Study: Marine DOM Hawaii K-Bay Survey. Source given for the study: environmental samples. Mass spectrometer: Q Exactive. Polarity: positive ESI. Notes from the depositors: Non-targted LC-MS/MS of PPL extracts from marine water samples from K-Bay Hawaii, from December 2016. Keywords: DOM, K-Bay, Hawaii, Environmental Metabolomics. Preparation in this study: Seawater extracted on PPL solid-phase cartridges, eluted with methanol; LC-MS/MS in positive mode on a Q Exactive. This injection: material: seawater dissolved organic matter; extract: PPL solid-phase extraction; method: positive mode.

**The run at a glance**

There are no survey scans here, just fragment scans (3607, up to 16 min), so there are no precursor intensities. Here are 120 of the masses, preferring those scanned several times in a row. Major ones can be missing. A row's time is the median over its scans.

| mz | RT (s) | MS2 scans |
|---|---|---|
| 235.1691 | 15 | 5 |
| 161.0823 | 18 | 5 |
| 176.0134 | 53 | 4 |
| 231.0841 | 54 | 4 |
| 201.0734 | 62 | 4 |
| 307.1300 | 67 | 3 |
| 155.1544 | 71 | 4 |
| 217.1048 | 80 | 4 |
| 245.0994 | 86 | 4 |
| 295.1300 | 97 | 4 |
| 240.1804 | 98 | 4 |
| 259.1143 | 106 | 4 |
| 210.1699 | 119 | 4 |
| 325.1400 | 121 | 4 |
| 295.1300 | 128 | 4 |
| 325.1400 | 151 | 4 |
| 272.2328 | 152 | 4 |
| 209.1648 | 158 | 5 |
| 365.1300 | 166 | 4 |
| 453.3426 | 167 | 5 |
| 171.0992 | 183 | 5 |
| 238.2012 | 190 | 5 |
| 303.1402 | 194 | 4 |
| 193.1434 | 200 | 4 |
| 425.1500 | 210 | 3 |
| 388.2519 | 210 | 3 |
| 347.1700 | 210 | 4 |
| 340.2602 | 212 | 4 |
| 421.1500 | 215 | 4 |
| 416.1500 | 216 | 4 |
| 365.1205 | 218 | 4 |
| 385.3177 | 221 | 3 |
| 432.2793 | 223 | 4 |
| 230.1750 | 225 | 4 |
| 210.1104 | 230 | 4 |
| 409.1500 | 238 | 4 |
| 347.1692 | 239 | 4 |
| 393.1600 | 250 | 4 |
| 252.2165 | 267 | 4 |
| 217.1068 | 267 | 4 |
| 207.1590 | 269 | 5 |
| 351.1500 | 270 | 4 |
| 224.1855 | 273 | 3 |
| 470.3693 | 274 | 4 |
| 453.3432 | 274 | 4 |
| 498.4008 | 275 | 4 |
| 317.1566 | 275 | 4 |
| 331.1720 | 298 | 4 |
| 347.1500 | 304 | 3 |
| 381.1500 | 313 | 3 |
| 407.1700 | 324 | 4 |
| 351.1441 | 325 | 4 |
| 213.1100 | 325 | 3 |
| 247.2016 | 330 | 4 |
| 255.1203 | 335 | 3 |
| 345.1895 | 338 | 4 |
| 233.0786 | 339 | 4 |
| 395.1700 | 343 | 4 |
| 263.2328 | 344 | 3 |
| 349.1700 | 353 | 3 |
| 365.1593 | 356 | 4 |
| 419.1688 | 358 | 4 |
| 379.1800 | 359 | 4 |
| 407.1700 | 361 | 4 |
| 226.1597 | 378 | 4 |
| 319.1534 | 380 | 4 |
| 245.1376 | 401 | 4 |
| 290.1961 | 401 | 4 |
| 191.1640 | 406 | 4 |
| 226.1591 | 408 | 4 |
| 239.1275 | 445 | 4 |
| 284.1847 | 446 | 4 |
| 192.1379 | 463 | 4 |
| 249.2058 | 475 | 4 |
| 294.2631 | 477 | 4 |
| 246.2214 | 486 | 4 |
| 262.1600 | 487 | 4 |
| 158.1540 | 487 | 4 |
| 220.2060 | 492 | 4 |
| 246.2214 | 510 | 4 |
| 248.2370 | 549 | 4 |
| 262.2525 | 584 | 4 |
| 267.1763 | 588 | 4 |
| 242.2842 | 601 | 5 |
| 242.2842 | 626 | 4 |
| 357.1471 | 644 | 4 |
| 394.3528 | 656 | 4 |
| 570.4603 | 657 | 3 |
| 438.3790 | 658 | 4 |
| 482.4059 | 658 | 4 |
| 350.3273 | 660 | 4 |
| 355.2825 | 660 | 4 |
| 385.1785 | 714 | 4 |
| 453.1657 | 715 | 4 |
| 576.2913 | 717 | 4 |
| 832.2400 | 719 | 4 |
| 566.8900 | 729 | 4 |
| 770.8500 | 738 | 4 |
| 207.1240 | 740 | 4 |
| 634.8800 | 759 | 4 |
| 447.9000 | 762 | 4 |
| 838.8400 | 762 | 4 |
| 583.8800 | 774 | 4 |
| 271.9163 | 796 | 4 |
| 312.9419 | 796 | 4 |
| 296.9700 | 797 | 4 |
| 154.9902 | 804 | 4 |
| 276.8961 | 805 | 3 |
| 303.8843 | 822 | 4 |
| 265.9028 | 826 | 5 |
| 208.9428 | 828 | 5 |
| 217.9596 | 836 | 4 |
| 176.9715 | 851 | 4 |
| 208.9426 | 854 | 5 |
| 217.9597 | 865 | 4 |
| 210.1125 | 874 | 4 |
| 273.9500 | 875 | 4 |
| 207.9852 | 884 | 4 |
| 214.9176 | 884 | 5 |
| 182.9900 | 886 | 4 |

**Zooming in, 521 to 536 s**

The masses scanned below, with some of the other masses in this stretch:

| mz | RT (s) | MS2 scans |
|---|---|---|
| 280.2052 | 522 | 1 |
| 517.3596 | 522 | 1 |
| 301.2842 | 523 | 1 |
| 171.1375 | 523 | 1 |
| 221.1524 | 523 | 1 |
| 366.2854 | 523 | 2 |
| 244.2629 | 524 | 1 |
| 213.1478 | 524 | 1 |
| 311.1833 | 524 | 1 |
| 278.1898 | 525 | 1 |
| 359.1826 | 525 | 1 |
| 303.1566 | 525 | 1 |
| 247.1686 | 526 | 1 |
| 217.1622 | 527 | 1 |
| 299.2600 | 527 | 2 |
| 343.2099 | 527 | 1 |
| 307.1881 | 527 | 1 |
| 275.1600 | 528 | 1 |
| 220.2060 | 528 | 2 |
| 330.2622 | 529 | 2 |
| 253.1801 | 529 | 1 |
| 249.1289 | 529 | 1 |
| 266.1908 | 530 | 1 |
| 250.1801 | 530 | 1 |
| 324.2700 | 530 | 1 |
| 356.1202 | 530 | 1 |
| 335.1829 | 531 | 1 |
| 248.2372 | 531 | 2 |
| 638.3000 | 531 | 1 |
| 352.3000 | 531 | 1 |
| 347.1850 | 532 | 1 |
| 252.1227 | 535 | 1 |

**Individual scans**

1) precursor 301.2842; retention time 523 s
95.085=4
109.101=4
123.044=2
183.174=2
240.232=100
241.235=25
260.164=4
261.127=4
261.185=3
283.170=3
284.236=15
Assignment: [M+H]+ of C17H36N2O2; probably lauramidopropyl dimethylamine oxide, CCCCCCCCCCCC(=O)NCCC[N+](C)(C)[O-] or a near isomer. Estimated probability 0.75.

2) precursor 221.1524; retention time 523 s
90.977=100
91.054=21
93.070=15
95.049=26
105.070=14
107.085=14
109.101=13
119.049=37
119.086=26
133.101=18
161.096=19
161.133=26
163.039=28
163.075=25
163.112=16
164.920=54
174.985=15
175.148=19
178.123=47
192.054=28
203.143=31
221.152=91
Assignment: Losses from the precursor: H2O to 203.143, CH2O2 to 175.148. Fragments: 203.143 C14H19O+, 119.086 C9H11+, 119.049 C8H7O+. Best ion formula, uncertain: C14H21O2+. Estimated probability 0.66.

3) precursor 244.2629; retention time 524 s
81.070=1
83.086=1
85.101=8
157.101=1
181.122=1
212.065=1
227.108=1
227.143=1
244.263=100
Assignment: Assigned product ions: 85.101 C6H13+, 83.086 C6H11+, 81.070 C6H9+. The ion is C15H34NO+. Estimated probability 0.95.

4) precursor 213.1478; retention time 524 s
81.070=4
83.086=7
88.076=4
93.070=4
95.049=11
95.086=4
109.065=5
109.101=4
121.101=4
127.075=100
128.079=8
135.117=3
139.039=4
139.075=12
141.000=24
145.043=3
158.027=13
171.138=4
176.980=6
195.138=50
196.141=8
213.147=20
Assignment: Peaks explained: 195.138 C12H19O2+, 139.075 C8H11O2+, 127.075 C7H11O2+, 109.065 C7H9O+, 95.049 C6H7O+, 83.086 C6H11+. The ion is C12H21O3+. Estimated probability 1.00.

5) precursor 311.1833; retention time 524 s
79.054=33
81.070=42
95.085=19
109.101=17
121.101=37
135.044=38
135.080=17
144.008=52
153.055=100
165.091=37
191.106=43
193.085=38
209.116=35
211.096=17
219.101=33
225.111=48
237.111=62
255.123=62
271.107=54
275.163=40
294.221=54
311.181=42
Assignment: Losses from the precursor: 2 H2O to 275.163, C4H8 to 255.123. Peaks explained: 255.123 C13H19O5+, 237.111 C13H17O4+, 225.111 C12H17O4+, 153.055 C8H9O3+. Ion C17H27O5+, likely [M+H]+ of C17H26O5; structure open. Estimated probability 0.74.

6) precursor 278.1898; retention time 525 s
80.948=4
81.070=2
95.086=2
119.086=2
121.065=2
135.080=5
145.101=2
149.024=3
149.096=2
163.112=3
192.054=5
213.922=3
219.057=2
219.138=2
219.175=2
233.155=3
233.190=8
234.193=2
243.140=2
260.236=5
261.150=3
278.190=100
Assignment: Low-mass fragments fit 145.101 C11H13+, 119.086 C9H11+, 95.086 C7H11+, 81.070 C6H9+. Formula: undetermined. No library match.

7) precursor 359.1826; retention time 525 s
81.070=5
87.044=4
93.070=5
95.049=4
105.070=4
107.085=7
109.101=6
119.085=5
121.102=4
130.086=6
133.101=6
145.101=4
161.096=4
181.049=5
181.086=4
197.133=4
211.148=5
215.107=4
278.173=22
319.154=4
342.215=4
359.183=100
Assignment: Best ion formula, uncertain: C21H27O5+. A better scan would help confirm this. Estimated probability 0.76.

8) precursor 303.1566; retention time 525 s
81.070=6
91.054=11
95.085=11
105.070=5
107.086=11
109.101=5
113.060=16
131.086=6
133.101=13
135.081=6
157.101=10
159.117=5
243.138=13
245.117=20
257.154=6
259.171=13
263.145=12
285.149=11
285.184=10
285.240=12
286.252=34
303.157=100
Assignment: Best ion formula, uncertain: C18H23O4+. A better scan would help confirm this. Estimated probability 0.78.

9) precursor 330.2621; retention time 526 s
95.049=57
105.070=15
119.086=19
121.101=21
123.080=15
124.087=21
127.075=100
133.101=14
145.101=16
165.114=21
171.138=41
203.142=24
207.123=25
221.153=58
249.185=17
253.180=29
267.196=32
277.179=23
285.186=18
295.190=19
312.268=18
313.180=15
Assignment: Ion C18H36NO4+, likely [M+NH4]+ of C18H32O4; structure open. A better scan would help confirm this. Estimated probability 0.71.

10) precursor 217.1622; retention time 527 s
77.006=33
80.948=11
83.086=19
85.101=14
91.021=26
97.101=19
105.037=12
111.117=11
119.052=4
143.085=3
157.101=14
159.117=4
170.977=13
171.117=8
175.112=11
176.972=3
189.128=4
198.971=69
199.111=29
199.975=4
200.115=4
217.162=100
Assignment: Best ion formula, uncertain: C12H25OS+. This spectrum alone may not be enough to confirm it.

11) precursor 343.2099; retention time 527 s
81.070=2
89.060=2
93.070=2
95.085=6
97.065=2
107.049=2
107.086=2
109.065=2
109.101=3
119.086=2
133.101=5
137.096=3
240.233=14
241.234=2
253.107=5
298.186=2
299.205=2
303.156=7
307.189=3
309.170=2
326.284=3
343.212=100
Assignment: Losses from the precursor: 2 H2O to 307.189. Low-mass fragments fit 133.101 C10H13+, 119.086 C9H11+, 109.101 C8H13+, 95.085 C7H11+, 81.070 C6H9+. Formula: undetermined. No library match.

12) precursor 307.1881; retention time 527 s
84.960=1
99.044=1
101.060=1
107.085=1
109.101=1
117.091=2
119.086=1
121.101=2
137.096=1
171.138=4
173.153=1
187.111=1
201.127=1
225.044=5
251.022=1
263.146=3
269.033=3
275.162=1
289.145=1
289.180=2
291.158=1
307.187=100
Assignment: Losses from the precursor: CH4O to 275.162. Fragments: 171.138 C10H19O2+, 121.101 C9H13+, 117.091 C6H13O2+. Ion C16H28NaO4+, likely [M+Na]+ of C16H28O4; structure open. Estimated probability 0.90.

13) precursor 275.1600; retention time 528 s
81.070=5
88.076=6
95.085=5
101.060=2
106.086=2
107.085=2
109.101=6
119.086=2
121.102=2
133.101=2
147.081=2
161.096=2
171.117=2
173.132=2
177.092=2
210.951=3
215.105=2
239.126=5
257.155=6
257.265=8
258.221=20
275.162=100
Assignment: The ion is C15H24NaO3+. This ion alone may not settle the call.

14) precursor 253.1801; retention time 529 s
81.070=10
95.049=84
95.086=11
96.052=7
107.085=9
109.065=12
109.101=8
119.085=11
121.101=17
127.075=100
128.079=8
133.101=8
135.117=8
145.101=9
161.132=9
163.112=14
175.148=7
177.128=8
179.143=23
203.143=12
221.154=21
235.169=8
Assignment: Assigned product ions: 221.154 C14H21O2+, 179.143 C12H19O+, 127.075 C7H11O2+, 95.049 C6H7O+. The ion is C15H25O3+. Estimated probability 1.00.

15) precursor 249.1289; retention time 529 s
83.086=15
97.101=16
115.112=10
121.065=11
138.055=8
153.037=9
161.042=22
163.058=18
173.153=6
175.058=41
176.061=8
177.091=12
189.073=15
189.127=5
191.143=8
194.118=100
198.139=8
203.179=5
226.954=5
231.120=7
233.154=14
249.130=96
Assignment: Low-mass fragments fit 97.101 C7H13+, 83.086 C6H11+. Formula: undetermined. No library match.

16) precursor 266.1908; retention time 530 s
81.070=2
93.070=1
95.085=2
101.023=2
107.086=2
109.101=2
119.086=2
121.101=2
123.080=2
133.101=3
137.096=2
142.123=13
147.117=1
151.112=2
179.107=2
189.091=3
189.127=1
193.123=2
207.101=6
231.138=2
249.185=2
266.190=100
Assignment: Low-mass fragments fit 133.101 C10H13+, 119.086 C9H11+, 109.101 C8H13+, 107.086 C8H11+, 95.085 C7H11+. Formula: undetermined. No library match.

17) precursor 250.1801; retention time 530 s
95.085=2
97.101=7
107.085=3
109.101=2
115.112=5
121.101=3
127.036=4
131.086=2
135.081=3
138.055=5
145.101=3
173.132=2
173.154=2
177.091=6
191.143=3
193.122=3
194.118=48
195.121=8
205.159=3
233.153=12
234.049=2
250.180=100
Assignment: Peaks explained: 233.153 C15H21O2+, 194.118 C11H16NO2+, 177.091 C11H13O2+, 97.101 C7H13+. Ion C15H24NO2+, likely [M+H]+ of C15H23NO2; structure open. Estimated probability 0.98.

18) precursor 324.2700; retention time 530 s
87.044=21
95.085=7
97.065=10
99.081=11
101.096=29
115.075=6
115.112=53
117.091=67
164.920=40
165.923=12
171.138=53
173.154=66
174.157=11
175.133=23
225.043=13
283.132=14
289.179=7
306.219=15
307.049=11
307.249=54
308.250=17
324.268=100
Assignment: Low-mass fragments fit 95.085 C7H11+, 87.044 C4H7O2+. Formula: undetermined. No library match.

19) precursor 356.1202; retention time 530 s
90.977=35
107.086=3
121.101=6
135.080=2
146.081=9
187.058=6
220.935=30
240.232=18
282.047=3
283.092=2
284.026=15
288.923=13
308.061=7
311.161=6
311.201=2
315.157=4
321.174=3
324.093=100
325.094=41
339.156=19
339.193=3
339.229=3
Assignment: Losses from the precursor: CH4O to 324.093. Low-mass fragments fit 146.081 C6H12NO3+, 121.101 C9H13+. Formula: undetermined. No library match.

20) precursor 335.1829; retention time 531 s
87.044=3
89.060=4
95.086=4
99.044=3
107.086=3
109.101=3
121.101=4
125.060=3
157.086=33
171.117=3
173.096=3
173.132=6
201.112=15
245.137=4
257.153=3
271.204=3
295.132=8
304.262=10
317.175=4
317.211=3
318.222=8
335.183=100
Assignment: Low-mass fragments fit 173.132 C13H17+, 121.101 C9H13+, 109.101 C8H13+, 95.086 C7H11+, 89.060 C4H9O2+. Formula: undetermined. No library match.

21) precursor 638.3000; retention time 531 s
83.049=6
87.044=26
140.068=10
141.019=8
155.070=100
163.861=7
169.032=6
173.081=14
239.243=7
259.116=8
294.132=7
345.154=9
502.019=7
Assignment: Fragment formulas: 155.070 C8H11O3+, 87.044 C4H7O2+. Likely CC(O)CC(=O)OC(C)CC(=O)OC(C)CC(=O)OC(C)CC(=O)OC(C)CC(=O)OC(C)CC(=O)OC(C)CC(=O)O (C28H44O15, [M+NH4]+). Estimated probability 0.71.
Candidates for C28H44O15 [M+NH4]+, with the chance of each:
- CC(O)CC(=O)OC(C)CC(=O)OC(C)CC(=O)OC(C)CC(=O)OC(C)CC(=O)OC(C)CC(=O)OC(C)CC(=O)O (0.71)
- other (0.29)

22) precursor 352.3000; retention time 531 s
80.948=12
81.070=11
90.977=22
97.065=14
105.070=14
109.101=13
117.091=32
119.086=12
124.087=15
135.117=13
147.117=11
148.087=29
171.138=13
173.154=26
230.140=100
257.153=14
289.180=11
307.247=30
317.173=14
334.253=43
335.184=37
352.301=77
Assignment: Low-mass fragments fit 147.117 C11H15+, 135.117 C10H15+, 119.086 C9H11+, 109.101 C8H13+, 105.070 C8H9+. Formula: undetermined. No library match.

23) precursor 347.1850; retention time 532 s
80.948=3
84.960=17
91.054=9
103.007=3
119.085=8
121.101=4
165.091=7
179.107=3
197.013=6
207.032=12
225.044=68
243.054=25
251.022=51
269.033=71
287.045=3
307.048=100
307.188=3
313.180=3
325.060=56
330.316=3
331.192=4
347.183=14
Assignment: Best ion formula, uncertain: C20H27O5+. A better scan would help confirm this. Some main peaks are unassigned, so the spectrum may be mixed.

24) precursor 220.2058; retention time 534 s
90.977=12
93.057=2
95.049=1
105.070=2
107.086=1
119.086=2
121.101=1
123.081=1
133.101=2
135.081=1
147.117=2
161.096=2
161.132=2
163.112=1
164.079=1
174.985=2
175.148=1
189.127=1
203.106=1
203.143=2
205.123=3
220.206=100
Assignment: Losses from the precursor: C2H7N to 175.148, C3H9N to 161.132. Best ion formula, uncertain: C15H26N+. A better scan would help confirm this.

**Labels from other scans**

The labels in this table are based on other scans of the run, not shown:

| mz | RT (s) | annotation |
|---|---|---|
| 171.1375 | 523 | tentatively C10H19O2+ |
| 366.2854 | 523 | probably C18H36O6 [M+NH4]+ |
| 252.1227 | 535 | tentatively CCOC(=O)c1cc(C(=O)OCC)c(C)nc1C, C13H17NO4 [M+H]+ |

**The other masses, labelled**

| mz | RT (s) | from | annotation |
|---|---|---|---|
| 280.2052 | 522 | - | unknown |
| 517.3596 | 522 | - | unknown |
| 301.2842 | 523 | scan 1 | likely lauramidopropyl dimethylamine oxide or an isomer, C17H36N2O2 [M+H]+, usually a lab contaminant |
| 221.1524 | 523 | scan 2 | tentatively C14H21O2+ |
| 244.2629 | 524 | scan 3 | C15H34NO+ |
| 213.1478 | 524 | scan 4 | C12H21O3+ |
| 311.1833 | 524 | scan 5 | probably C17H26O5 [M+H]+ |
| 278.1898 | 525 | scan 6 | unknown |
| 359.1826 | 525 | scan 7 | tentatively C21H27O5+ |
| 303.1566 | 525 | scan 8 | tentatively C18H23O4+ |
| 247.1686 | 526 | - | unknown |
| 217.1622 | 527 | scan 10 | tentatively C12H25OS+ |
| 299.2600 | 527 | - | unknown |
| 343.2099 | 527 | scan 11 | unknown |
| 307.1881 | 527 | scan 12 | probably C16H28O4 [M+Na]+ |
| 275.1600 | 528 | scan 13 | probably C15H24NaO3+ |
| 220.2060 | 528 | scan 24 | tentatively C15H26N+ |
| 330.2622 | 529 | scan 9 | probably C18H32O4 [M+NH4]+ |
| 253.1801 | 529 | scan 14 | C15H25O3+ |
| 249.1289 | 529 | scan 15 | unknown |
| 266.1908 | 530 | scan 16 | unknown |
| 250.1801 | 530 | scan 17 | probably C15H23NO2 [M+H]+ |
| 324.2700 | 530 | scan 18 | unknown |
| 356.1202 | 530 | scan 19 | unknown |
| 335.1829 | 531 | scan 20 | unknown |
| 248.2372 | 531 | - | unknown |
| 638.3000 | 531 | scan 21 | likely CC(O)CC(=O)OC(C)CC(=O)OC(C)CC(=O)OC(C)CC(=O)OC(C)CC(=O)OC(C)CC(=O)OC(C)CC(=O)O, C28H44O15 [M+NH4]+, usually a lab contaminant |
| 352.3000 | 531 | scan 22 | unknown |
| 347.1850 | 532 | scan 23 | tentatively C20H27O5+ (the spectrum may be mixed) |